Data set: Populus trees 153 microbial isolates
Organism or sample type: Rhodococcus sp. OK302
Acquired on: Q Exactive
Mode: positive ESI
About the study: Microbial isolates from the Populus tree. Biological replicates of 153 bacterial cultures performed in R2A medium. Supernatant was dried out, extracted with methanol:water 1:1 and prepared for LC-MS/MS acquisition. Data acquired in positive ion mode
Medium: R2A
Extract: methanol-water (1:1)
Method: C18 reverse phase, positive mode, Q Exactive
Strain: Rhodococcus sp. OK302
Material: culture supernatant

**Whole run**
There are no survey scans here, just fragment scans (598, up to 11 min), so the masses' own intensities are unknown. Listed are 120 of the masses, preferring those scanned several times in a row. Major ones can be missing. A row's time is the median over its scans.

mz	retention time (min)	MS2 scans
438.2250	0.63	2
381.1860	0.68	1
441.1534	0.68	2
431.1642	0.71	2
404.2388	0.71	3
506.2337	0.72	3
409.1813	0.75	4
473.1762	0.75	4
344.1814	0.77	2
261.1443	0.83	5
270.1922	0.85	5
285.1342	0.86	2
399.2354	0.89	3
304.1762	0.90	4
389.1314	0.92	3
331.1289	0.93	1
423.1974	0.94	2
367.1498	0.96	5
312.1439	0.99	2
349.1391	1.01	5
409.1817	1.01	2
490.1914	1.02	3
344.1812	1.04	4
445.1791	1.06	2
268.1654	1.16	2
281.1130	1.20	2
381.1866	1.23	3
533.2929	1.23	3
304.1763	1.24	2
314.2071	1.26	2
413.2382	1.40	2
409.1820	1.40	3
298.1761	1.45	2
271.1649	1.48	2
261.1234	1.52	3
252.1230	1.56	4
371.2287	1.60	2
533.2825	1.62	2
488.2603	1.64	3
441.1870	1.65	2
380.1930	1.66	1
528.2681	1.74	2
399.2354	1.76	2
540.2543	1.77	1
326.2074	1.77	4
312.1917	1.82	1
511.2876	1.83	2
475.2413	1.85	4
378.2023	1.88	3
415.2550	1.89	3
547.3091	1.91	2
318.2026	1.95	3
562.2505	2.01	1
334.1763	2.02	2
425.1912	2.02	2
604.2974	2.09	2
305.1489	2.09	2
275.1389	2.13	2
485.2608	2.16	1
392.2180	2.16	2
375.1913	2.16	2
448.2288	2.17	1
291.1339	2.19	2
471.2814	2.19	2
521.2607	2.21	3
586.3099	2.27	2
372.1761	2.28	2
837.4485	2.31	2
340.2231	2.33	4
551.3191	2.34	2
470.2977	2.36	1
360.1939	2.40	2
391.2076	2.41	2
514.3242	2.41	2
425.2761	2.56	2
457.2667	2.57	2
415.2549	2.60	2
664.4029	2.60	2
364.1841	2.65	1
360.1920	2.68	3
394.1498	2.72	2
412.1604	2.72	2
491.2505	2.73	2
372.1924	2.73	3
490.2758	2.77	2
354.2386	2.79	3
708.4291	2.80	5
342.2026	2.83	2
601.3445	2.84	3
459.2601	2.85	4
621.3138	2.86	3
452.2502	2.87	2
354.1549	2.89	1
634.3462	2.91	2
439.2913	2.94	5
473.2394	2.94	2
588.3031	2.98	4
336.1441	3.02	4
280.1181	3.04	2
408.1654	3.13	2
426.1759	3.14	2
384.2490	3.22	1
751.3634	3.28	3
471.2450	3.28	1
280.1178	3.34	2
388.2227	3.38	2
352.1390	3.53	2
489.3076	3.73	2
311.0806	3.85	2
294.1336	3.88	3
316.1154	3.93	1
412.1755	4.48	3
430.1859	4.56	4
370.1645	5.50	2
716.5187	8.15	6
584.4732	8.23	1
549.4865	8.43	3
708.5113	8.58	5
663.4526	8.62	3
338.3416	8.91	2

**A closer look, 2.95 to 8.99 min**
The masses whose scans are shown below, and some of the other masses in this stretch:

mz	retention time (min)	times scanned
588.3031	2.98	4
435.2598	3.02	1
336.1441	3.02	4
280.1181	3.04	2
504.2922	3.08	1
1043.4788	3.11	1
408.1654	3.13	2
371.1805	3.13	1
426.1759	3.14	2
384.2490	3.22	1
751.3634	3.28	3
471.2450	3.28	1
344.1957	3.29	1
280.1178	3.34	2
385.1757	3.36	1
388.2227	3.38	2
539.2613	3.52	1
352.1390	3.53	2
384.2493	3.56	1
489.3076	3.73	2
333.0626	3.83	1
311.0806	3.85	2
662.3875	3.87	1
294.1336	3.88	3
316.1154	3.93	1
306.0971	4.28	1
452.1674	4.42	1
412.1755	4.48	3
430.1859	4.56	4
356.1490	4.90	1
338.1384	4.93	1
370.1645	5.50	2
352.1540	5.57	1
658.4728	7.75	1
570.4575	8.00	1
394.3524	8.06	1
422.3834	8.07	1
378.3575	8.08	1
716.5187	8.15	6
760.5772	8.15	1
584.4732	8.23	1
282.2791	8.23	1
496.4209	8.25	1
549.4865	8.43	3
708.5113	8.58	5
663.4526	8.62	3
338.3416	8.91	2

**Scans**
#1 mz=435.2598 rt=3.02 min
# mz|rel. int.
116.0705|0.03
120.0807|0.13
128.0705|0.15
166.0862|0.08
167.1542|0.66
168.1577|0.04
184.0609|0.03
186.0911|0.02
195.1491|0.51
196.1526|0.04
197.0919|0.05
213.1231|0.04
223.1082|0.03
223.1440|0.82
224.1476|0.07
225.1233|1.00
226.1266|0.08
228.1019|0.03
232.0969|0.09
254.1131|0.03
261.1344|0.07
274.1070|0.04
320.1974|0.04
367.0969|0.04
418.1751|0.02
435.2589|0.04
Ion C22H35N4O5+, likely [M+H]+ of C22H34N4O5; structure open.
Peak assignments: 120.0807 C8H10N+; 128.0705 C6H10NO2+; 166.0862 C9H12NO2+; 167.1542 C10H19N2+; 195.1491 C11H19N2O+; 197.0919 C9H13N2O3+; 223.1440 C12H19N2O2+; 225.1233 C11H17N2O3+; 232.0969 C13H14NO3+; 261.1344 C13H17N4O2+ loss of C9H18O3; 274.1070 C15H16NO4+ loss of C7H19N3O; 435.2589 C22H35N4O5+ precursor

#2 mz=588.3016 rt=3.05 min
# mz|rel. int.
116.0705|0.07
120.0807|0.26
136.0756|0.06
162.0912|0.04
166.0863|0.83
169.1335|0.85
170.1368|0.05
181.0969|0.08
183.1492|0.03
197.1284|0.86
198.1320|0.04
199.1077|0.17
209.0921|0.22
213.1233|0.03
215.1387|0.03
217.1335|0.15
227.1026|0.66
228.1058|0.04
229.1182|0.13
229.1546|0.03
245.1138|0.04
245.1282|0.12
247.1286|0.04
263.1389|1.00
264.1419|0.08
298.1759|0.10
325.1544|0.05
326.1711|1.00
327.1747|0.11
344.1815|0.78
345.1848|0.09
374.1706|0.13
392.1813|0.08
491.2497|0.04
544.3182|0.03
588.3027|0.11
Likely CC(C)C(NC(=O)C1CCCN1)C(=O)NC(CCC(=O)O)C(=O)N1CCCC1C(=O)NC(Cc1ccccc1)C(=O)O or a close isomer (C29H41N5O8, [M+H]+). Likely class: Polypeptides.
Peak assignments: 116.0705 C5H10NO2+; 120.0807 C8H10N+; 136.0756 C8H10NO+; 166.0863 C9H12NO2+; 169.1335 C9H17N2O+; 181.0969 C9H13N2O2+; 197.1284 C10H17N2O2+; 199.1077 C9H15N2O3+; 209.0921 C10H13N2O3+; 217.1335 C13H17N2O+; 227.1026 C10H15N2O4+; 229.1182 C10H17N2O4+; 245.1138 C10H17N2O5+; 245.1282 C14H17N2O2+; 263.1389 C14H19N2O3+; 298.1759 C14H24N3O4+; 325.1544 C19H21N2O3+; 326.1711 C15H24N3O5+; 344.1815 C15H26N3O6+; 374.1706 C19H24N3O5+; 392.1813 C19H26N3O6+ loss of C10H16N2O2; 491.2497 C24H35N4O7+ loss of C5H7NO; 588.3027 C29H42N5O8+ precursor

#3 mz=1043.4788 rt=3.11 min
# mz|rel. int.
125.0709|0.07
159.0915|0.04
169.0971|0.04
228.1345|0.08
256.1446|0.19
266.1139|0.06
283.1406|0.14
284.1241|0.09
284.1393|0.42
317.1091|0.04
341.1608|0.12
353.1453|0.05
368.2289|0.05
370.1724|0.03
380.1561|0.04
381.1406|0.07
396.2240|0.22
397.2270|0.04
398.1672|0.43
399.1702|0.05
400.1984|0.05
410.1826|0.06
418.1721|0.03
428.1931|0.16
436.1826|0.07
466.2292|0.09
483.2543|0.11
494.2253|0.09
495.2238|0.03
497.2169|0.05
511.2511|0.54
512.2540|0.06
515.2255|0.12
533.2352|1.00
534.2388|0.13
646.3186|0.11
Best ion formula, uncertain: C50H71N6O18+. Another ion of the same compound would help confirm this.
Peak assignments: 125.0709 C6H9N2O+; 159.0915 C10H11N2+; 228.1345 C10H18N3O3+; 256.1446 C15H18N3O+; 266.1139 C12H16N3O4+; 283.1406 C12H19N4O4+; 284.1241 C12H18N3O5+; 284.1393 C16H18N3O2+; 646.3186 C29H48N3O13+

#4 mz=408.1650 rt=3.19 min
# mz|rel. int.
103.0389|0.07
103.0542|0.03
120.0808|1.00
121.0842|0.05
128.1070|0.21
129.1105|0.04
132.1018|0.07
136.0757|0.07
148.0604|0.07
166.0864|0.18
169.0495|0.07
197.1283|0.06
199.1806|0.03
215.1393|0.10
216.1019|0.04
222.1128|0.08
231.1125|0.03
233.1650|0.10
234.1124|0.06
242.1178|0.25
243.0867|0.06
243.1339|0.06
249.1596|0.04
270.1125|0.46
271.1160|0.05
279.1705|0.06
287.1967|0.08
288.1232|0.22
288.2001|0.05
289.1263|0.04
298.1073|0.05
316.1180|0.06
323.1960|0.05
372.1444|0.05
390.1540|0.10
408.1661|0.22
Ion C20H26NO8+, likely [M+H]+ of C20H25NO8; structure open. Likely class: Carboxylic acids and derivatives.
Peak assignments: 103.0389 C4H7O3+; 120.0808 C8H10N+; 128.1070 C7H14NO+; 132.1018 C6H14NO2+; 136.0757 C8H10NO+; 148.0604 C5H10NO4+; 166.0864 C9H12NO2+; 169.0495 C8H9O4+; 222.1128 C12H16NO3+ loss of C8H10O5; 234.1124 C13H16NO3+ loss of C7H10O5; 242.1178 C15H16NO2+ loss of C5H10O6; 243.0867 C11H15O6+ loss of C9H11NO2; 270.1125 C16H16NO3+ loss of C4H10O5; 288.1232 C16H18NO4+ loss of C4H8O4; 298.1073 C17H16NO4+; 316.1180 C17H18NO5+ loss of C3H8O3; 372.1444 C20H22NO6+ loss of 2 H2O; 390.1540 C20H24NO7+ loss of H2O; 408.1661 C20H26NO8+ precursor

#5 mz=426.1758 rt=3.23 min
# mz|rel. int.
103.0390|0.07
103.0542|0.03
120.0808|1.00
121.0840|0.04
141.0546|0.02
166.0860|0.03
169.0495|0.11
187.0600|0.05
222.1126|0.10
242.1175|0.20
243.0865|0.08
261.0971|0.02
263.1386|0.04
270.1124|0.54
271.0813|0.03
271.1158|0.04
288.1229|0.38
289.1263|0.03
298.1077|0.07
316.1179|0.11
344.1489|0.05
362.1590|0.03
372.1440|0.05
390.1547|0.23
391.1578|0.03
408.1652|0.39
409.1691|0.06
Ion C20H28NO9+, likely [M+H]+ of C20H27NO9; structure open. Likely class: Carboxylic acids and derivatives.
Peak assignments: 103.0390 C4H7O3+; 120.0808 C8H10N+; 169.0495 C8H9O4+; 187.0600 C8H11O5+; 222.1126 C12H16NO3+; 242.1175 C15H16NO2+ loss of C5H12O7; 243.0865 C11H15O6+ loss of C9H13NO3; 288.1229 C16H18NO4+ loss of C4H10O5; 298.1077 C17H16NO4+; 316.1179 C17H18NO5+; 344.1489 C19H22NO5+; 372.1440 C20H22NO6+ loss of 3 H2O; 390.1547 C20H24NO7+ loss of 2 H2O; 408.1652 C20H26NO8+ loss of H2O

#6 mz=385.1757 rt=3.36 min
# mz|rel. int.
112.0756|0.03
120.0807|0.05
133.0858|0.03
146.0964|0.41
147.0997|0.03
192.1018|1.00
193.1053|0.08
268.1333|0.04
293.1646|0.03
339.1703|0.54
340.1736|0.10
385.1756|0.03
Ion C21H25N2O5+, likely [M+H]+ of C21H24N2O5; structure open. Likely class: Carboxylic acids and derivatives.
Peak assignments: 120.0807 C8H10N+; 146.0964 C10H12N+; 192.1018 C11H14NO2+ loss of C10H11NO3; 339.1703 C20H23N2O3+ loss of CH2O2; 385.1756 C21H25N2O5+ precursor
Structure candidates for C21H24N2O5 [M+H]+, most likely first: CC(NC(Cc1ccccc1)C(=O)O)C(=O)NC(Cc1ccccc1)C(=O)O (in silico), p=0.16; CC(NC(Cc1ccccc1)C(=O)NC(Cc1ccccc1)C(=O)O)C(=O)O (in silico), p=0.03; none of these, p=0.81

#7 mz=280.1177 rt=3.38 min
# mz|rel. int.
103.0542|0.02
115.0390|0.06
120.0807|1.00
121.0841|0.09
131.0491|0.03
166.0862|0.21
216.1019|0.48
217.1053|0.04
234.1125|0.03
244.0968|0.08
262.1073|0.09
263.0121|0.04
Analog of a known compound (CCC(=O)NC(Cc1ccccc1)C(=O)O); mass difference +58.0055, +C2H2O2. So [M+H]+ of C14H17NO5. The formula is firmer than the structure.
Peak assignments: 103.0542 C8H7+ loss of C6H11NO5; 115.0390 C5H7O3+ loss of C9H11NO2; 120.0807 C8H10N+ loss of C6H8O5; 131.0491 C9H7O+ loss of C5H11NO4; 166.0862 C9H12NO2+ loss of C5H6O3; 234.1125 C13H16NO3+ loss of CH2O2

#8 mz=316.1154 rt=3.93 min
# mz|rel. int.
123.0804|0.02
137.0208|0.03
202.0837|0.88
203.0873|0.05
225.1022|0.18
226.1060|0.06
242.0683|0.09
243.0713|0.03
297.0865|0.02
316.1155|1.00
Ion C15H19NNaO5+, likely [M+Na]+ of C15H19NO5; structure open.
Peak assignments: 202.0837 C10H13NNaO2+ loss of C5H6O3; 316.1155 C15H19NNaO5+ precursor

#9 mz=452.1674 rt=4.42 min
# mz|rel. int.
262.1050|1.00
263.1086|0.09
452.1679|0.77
Ion C23H27NNaO7+, likely [M+Na]+ of C23H27NO7; structure open. Likely class: Carboxylic acids and derivatives. Another ion of the same compound would help confirm this.
Peak assignments: 262.1050 C12H17NNaO4+ loss of C11H10O3; 452.1679 C23H27NNaO7+ precursor

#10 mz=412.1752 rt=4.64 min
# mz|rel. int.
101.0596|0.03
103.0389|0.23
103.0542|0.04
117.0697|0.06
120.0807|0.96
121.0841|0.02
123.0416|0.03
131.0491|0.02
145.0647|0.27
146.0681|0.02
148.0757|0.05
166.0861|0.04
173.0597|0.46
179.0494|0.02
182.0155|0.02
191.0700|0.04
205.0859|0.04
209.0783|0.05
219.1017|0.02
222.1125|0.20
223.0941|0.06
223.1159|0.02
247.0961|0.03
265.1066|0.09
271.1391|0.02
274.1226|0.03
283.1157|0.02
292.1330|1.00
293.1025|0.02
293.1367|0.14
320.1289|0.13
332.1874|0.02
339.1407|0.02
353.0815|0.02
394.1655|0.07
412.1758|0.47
Ion formula C23H26NO6+; adduct and structure open.
Peak assignments: 103.0389 C4H7O3+; 117.0697 C9H9+; 120.0807 C8H10N+; 145.0647 C10H9O+; 148.0757 C9H10NO+; 166.0861 C9H12NO2+; 173.0597 C11H9O2+; 191.0700 C11H11O3+; 205.0859 C12H13O3+; 222.1125 C12H16NO3+ loss of C11H10O3; 265.1066 C14H17O5+ loss of C9H9NO; 292.1330 C19H18NO2+ loss of C4H8O4; 320.1289 C20H18NO3+ loss of C3H8O3; 394.1655 C23H24NO5+ loss of H2O; 412.1758 C23H26NO6+ precursor

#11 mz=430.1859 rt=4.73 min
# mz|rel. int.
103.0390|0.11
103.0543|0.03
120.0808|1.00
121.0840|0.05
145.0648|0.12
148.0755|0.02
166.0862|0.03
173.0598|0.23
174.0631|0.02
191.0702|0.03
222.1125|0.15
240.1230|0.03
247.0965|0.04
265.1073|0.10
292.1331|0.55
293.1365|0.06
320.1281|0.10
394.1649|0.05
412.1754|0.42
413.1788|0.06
Ion C23H28NO7+, likely [M+H]+ of C23H27NO7; structure open. Likely class: Carboxylic acids and derivatives.
Peak assignments: 103.0390 C4H7O3+; 120.0808 C8H10N+; 145.0648 C10H9O+; 173.0598 C11H9O2+; 222.1125 C12H16NO3+; 265.1073 C14H17O5+ loss of C9H11NO2; 292.1331 C19H18NO2+ loss of C4H10O5; 320.1281 C20H18NO3+; 394.1649 C23H24NO5+ loss of 2 H2O; 412.1754 C23H26NO6+ loss of H2O

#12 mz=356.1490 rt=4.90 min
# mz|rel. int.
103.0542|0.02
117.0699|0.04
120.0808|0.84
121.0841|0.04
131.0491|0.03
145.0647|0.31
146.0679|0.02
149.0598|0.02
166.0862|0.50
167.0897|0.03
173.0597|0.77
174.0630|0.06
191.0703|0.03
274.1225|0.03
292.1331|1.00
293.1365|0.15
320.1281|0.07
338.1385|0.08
Ion C20H22NO5+, likely [M+H]+ of C20H21NO5; structure open. Likely class: Carboxylic acids and derivatives.
Peak assignments: 117.0699 C9H9+; 120.0808 C8H10N+; 145.0647 C10H9O+; 166.0862 C9H12NO2+ loss of C11H10O3; 173.0597 C11H9O2+ loss of C9H13NO3; 292.1331 C19H18NO2+ loss of CH2O2 + H2O; 320.1281 C20H18NO3+ loss of 2 H2O; 338.1385 C20H20NO4+ loss of H2O
Structure candidates for C20H21NO5 [M+H]+, most likely first: O=C(O)CC(Cc1ccccc1)C(=O)NC(Cc1ccccc1)C(=O)O (in silico), p=0.07; O=C(CC(Cc1ccccc1)C(=O)O)NC(Cc1ccccc1)C(=O)O (in silico), p=0.05; none of these, p=0.88

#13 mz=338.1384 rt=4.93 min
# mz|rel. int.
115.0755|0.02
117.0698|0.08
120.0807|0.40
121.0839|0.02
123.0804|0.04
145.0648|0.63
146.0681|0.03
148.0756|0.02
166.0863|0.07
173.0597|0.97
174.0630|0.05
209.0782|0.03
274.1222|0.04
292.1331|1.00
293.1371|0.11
Elutes with scan 12, and together they fit one molecule, C20H21NO5, as [M+H]+ there and [M+H-H2O]+ here. That would make the ion C20H20NO4+.
Peak assignments: 117.0698 C9H9+; 120.0807 C8H10N+; 123.0804 C8H11O+; 145.0648 C10H9O+ loss of C10H11NO3; 166.0863 C9H12NO2+ loss of C11H8O2; 173.0597 C11H9O2+ loss of C9H11NO2; 274.1222 C19H16NO+ loss of CH2O2 + H2O; 292.1331 C19H18NO2+ loss of CH2O2

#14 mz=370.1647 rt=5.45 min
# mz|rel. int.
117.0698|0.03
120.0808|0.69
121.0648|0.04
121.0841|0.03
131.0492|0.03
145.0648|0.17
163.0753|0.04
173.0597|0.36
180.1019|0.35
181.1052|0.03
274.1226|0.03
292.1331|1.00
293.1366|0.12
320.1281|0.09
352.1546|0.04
Ion formula C21H24NO5+; adduct and structure open. Likely class: Carboxylic acids and derivatives.
Peak assignments: 120.0808 C8H10N+; 145.0648 C10H9O+; 173.0597 C11H9O2+ loss of C10H15NO3; 180.1019 C10H14NO2+ loss of C11H10O3; 292.1331 C19H18NO2+ loss of C2H6O3; 320.1281 C20H18NO3+; 352.1546 C21H22NO4+ loss of H2O

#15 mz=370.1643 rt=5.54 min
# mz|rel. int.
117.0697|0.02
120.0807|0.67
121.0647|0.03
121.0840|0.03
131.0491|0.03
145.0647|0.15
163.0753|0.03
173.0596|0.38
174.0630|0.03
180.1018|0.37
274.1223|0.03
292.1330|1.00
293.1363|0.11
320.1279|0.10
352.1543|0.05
Ion C21H24NO5+, likely [M+H]+ of C21H23NO5; structure open. Likely class: Carboxylic acids and derivatives.
Peak assignments: 120.0807 C8H10N+; 145.0647 C10H9O+; 173.0596 C11H9O2+ loss of C10H15NO3; 180.1018 C10H14NO2+ loss of C11H10O3; 292.1330 C19H18NO2+ loss of C2H6O3; 320.1279 C20H18NO3+; 352.1543 C21H22NO4+ loss of H2O
Structure candidates for C21H23NO5 [M+H]+, most likely first: COC(=O)C(Cc1ccccc1)NC(=O)C(CC(=O)O)Cc1ccccc1 (in silico), p=0.15; COC(=O)C(Cc1ccccc1)NC(=O)CC(Cc1ccccc1)C(=O)O (in silico), p=0.03; none of these, p=0.82

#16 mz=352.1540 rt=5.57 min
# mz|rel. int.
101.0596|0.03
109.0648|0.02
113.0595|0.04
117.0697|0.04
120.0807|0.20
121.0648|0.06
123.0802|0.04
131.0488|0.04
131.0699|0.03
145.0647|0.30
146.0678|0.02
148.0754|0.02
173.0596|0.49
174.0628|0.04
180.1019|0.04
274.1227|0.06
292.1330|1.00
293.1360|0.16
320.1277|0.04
Elutes with scan 15, and together they fit one molecule, C21H23NO5, as [M+H]+ there and [M+H-H2O]+ here. That would make the ion C21H22NO4+.
Peak assignments: 117.0697 C9H9+; 120.0807 C8H10N+; 121.0648 C8H9O+; 145.0647 C10H9O+; 173.0596 C11H9O2+ loss of C10H13NO2; 274.1227 C19H16NO+ loss of C2H6O3; 292.1330 C19H18NO2+ loss of C2H4O2

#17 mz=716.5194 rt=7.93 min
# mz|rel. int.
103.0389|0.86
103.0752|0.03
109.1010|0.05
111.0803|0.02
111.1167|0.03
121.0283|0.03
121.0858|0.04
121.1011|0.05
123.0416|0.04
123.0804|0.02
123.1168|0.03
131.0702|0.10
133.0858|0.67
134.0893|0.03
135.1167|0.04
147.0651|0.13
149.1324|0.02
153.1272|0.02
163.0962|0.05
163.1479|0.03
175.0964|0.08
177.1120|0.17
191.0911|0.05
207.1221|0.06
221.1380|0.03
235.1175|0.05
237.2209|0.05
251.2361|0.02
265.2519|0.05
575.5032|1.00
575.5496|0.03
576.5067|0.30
Fragments are those of a phosphatidylethanolamine. Mass fits PE 34:2, C39H74NO8P, as [M+H]+.
Peak assignments: 103.0389 C4H7O3+; 109.1010 C8H13+; 121.0858 C5H13O3+; 121.1011 C9H13+; 131.0702 C6H11O3+; 135.1167 C10H15+; 147.0651 C6H11O4+; 163.0962 C7H15O4+; 175.0964 C8H15O4+; 191.0911 C8H15O5+; 207.1221 C9H19O5+; 237.2209 C16H29O+; 265.2519 C18H33O+; 575.5032 C37H67O4+ loss of C2H8NO4P

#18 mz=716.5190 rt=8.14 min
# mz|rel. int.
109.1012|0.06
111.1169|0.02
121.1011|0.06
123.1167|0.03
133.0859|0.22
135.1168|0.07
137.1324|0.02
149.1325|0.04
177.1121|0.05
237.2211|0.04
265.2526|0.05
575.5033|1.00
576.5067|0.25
Ion formula C39H75NO8P+; adduct and structure open. Likely class: Glycerophospholipids.
Peak assignments: 109.1012 C8H13+; 121.1011 C9H13+; 135.1168 C10H15+; 237.2211 C16H29O+; 265.2526 C18H33O+; 575.5033 C37H67O4+ loss of C2H8NO4P

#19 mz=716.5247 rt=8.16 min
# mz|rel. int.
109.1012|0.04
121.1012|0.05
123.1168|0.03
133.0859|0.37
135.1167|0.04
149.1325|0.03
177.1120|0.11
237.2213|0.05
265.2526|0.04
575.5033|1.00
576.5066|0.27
Level 3: PE 34:2 | C39H74NO8P | [M+H]+. Only the total of carbons and double bonds is known.
Peak assignments: 109.1012 C8H13+; 121.1012 C9H13+; 135.1167 C10H15+; 237.2213 C16H29O+; 575.5033 C37H67O4+ loss of C2H8NO4P

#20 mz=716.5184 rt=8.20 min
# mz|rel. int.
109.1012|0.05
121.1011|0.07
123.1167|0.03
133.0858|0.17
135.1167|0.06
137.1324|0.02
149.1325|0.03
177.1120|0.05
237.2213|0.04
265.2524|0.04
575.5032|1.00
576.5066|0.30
Ion formula C39H75NO8P+; adduct and structure open. Likely class: Glycerophospholipids.
Peak assignments: 109.1012 C8H13+; 121.1011 C9H13+; 135.1167 C10H15+; 237.2213 C16H29O+; 265.2524 C18H33O+; 575.5032 C37H67O4+ loss of C2H8NO4P

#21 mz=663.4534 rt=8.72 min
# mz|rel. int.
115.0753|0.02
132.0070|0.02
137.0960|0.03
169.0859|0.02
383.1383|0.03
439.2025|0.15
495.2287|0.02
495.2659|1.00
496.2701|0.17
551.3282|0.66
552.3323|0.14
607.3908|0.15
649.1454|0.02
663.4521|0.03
Tris(2,4-di-tert-butylphenyl)phosphate, C42H63O4P, [M+H]+, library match (level 2). SMILES CC(C)(C)c1ccc(OP(=O)(Oc2ccc(C(C)(C)C)cc2C(C)(C)C)Oc2ccc(C(C)(C)C)cc2C(C)(C)C)c(C(C)(C)C)c1. (Organic acids and derivatives > Organic phosphoric acids and derivatives).
Peak assignments: 439.2025 C26H32O4P+; 495.2659 C30H40O4P+ loss of C12H24; 551.3282 C34H48O4P+ loss of C8H16; 607.3908 C38H56O4P+ loss of C4H8; 663.4521 C42H64O4P+ precursor

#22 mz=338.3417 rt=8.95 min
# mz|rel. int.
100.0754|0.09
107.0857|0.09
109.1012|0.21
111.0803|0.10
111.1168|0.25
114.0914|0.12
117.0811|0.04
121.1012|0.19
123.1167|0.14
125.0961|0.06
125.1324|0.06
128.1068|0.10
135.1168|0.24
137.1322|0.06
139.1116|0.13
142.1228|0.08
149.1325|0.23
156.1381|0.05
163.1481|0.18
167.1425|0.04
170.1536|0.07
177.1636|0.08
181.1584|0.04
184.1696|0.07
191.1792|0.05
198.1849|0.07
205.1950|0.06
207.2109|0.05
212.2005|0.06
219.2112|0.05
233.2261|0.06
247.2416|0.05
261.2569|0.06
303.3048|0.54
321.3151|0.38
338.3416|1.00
Level 3: C22H43NO | [M+H]+ | FA 22:1 amide or isomer. Belongs to fatty acid amide.
Peak assignments: 100.0754 C5H10NO+; 107.0857 C8H11+; 109.1012 C8H13+; 111.1168 C8H15+; 114.0914 C6H12NO+; 121.1012 C9H13+; 123.1167 C9H15+; 125.0961 C8H13O+; 128.1068 C7H14NO+; 135.1168 C10H15+; 137.1322 C10H17+; 139.1116 C9H15O+ loss of C13H29N; 142.1228 C8H16NO+ loss of C14H28; 149.1325 C11H17+; 156.1381 C9H18NO+ loss of C13H26; 163.1481 C12H19+; 167.1425 C11H19O+ loss of C11H25N; 170.1536 C10H20NO+ loss of C12H24; 177.1636 C13H21+; 181.1584 C12H21O+ loss of C10H23N; 184.1696 C11H22NO+ loss of C11H22; 198.1849 C12H24NO+ loss of C10H20; 212.2005 C13H26NO+ loss of C9H18; 303.3048 C22H39+ loss of H2O + NH3; 321.3151 C22H41O+ loss of NH3; 338.3416 C22H44NO+ precursor

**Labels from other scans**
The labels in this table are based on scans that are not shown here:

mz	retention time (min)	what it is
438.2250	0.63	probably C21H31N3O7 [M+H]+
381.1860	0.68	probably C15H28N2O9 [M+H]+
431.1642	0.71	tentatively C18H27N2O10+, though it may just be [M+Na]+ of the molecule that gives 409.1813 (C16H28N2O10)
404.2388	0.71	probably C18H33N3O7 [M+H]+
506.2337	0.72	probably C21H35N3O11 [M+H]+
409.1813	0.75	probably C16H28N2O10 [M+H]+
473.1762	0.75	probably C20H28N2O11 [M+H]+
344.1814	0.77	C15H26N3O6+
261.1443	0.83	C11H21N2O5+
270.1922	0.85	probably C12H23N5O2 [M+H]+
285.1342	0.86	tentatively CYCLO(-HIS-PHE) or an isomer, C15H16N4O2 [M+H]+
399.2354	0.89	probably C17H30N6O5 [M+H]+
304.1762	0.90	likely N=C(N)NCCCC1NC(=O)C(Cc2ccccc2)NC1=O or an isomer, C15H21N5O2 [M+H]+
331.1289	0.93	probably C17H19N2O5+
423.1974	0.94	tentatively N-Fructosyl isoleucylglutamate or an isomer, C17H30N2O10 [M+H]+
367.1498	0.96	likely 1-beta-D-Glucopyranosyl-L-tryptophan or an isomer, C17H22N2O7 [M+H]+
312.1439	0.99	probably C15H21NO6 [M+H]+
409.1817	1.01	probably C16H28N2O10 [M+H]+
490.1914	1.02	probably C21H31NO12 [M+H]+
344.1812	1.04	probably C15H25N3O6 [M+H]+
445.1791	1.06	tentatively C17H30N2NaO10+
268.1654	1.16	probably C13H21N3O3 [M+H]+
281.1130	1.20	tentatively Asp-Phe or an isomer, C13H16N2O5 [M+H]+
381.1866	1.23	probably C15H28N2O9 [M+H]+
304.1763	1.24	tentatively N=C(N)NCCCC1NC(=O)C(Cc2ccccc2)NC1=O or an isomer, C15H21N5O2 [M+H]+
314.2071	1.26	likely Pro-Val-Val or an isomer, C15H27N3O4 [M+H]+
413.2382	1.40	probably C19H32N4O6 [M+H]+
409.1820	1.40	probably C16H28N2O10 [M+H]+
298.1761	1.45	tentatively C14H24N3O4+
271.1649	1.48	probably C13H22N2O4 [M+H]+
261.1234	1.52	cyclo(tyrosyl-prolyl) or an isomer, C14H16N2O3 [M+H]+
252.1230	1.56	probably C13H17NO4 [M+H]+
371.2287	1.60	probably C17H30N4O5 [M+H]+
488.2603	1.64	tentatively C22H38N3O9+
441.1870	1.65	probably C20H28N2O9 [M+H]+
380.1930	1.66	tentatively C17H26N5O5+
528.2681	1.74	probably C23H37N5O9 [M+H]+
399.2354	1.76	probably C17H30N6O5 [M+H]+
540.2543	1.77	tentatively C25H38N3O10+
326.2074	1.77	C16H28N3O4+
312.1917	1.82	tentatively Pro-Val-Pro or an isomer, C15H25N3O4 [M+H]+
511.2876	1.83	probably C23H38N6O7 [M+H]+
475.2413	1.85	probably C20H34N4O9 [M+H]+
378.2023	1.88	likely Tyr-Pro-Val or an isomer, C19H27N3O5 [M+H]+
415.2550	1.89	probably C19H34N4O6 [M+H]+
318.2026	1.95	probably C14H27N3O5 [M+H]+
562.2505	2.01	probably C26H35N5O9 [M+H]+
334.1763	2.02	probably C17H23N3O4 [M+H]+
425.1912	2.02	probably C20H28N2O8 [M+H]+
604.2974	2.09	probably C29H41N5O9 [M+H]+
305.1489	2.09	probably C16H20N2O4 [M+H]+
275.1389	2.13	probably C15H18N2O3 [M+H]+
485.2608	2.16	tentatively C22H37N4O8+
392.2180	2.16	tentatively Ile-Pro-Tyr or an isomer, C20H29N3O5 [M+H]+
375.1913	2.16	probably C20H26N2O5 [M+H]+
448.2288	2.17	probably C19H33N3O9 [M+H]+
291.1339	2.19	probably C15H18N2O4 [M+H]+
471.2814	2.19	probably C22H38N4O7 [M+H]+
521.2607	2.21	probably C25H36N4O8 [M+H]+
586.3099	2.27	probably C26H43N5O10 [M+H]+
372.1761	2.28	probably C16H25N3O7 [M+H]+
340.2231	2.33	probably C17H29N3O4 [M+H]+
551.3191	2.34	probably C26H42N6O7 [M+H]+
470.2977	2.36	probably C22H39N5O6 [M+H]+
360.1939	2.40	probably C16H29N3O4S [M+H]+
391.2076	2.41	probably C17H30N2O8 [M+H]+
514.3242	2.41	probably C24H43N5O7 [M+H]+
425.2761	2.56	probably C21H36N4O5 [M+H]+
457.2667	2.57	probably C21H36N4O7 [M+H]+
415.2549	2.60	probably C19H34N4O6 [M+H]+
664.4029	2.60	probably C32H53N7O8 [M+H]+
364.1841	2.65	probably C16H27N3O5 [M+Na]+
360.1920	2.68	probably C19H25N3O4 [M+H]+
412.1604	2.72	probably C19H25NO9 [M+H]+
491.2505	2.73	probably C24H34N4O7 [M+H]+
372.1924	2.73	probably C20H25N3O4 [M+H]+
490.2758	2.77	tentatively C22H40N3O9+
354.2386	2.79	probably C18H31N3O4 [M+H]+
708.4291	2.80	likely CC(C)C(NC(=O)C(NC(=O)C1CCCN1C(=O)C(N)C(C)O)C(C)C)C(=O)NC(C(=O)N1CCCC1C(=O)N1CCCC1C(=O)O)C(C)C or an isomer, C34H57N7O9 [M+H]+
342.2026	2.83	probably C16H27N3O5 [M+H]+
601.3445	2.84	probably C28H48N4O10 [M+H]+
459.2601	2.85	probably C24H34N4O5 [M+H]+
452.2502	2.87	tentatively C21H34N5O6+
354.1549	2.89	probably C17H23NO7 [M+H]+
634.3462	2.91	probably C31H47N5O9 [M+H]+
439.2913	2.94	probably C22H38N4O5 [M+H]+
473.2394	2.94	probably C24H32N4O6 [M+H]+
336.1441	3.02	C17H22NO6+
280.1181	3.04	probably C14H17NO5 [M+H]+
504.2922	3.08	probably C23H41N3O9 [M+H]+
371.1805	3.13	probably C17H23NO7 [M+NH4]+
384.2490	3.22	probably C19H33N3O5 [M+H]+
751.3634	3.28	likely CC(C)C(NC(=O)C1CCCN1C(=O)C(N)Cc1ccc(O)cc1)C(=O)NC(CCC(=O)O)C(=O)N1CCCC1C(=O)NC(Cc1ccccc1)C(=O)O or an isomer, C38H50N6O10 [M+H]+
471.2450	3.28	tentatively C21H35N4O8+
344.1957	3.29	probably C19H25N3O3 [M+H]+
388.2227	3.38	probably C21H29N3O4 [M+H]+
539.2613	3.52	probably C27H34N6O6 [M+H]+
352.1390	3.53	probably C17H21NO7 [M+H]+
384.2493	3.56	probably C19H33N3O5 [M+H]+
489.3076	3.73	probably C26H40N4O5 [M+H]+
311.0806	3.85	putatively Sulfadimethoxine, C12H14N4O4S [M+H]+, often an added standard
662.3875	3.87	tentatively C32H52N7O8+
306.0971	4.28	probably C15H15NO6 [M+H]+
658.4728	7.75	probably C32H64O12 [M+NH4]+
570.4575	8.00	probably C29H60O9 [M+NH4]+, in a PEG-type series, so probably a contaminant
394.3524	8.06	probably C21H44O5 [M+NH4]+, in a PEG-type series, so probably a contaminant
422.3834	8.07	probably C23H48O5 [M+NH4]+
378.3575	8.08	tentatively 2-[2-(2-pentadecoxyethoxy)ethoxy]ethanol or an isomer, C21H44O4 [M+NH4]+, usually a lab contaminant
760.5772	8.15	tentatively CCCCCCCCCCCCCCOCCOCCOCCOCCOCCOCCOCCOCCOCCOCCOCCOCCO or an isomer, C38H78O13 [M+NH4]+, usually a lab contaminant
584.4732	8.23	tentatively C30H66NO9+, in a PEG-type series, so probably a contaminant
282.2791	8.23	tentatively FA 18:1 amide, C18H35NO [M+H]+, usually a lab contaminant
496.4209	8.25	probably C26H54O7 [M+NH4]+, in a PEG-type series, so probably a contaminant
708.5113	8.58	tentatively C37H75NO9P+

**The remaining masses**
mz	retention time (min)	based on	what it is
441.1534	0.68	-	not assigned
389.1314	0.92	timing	probably [M+Na]+ of the molecule that gives 367.1498 (likely 1-beta-D-Glucopyranosyl-L-tryptophan or an isomer)
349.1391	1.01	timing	probably [M+H-H2O]+ of the molecule that gives 367.1498 (likely 1-beta-D-Glucopyranosyl-L-tryptophan or an isomer)
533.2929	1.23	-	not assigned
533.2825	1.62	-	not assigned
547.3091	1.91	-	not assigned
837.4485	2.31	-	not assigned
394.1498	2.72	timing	probably [M+H-H2O]+ of the molecule that gives 412.1604 (C19H25NO9)
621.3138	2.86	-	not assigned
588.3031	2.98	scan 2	likely CC(C)C(NC(=O)C1CCCN1)C(=O)NC(CCC(=O)O)C(=O)N1CCCC1C(=O)NC(Cc1ccccc1)C(=O)O or an isomer, C29H41N5O8 [M+H]+
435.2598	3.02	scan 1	probably C22H34N4O5 [M+H]+
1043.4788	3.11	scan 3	tentatively C50H71N6O18+
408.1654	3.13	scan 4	probably C20H25NO8 [M+H]+
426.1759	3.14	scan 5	probably C20H27NO9 [M+H]+
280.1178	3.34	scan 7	probably C14H17NO5 [M+H]+
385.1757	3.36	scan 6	probably C21H24N2O5 [M+H]+
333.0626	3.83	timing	probably [M+Na]+ of the molecule that gives 311.0806 (putatively Sulfadimethoxine), often an added standard
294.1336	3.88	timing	probably [M+H]+ of the molecule that gives 316.1154 (C15H19NO5)
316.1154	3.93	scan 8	probably C15H19NO5 [M+Na]+
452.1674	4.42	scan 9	probably C23H27NO7 [M+Na]+
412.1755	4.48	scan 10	C23H26NO6+
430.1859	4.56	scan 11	probably C23H27NO7 [M+H]+
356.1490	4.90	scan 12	probably C20H21NO5 [M+H]+
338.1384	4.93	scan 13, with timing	probably [M+H-H2O]+ of the molecule that gives 356.1490 (C20H21NO5)
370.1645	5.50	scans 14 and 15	probably C21H23NO5 [M+H]+
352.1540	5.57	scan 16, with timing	probably [M+H-H2O]+ of the molecule that gives 370.1645 (C21H23NO5)
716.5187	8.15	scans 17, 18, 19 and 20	PE 34:2, C39H74NO8P [M+H]+
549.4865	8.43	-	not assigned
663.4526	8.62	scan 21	putatively Tris(2,4-di-tert-butylphenyl)phosphate, C42H63O4P [M+H]+, usually a lab contaminant
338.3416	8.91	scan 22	tentatively FA 22:1 amide or an isomer, C22H43NO [M+H]+, usually a lab contaminant

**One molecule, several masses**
- At 0.96 min, 3 masses probably come from one molecule, likely 1-beta-D-Glucopyranosyl-L-tryptophan or an isomer (C17H22N2O7): 367.1498 [M+H]+, 389.1314 [M+Na]+ and 349.1391 [M+H-H2O]+.
- At 2.72 min, 2 masses probably come from one molecule, C19H25NO9: 412.1604 [M+H]+ and 394.1498 [M+H-H2O]+.
- At 3.85 min, 2 masses probably come from one molecule, putatively Sulfadimethoxine (C12H14N4O4S), often an added standard: 311.0806 [M+H]+ and 333.0626 [M+Na]+.
- At 3.93 min, 2 masses probably come from one molecule, C15H19NO5: 316.1154 [M+Na]+ and 294.1336 [M+H]+.
- At 4.90 min, 2 masses probably come from one molecule, C20H21NO5: 356.1490 [M+H]+ and 338.1384 [M+H-H2O]+.
- At 5.50 min, 2 masses probably come from one molecule, C21H23NO5: 370.1645 [M+H]+ and 352.1540 [M+H-H2O]+.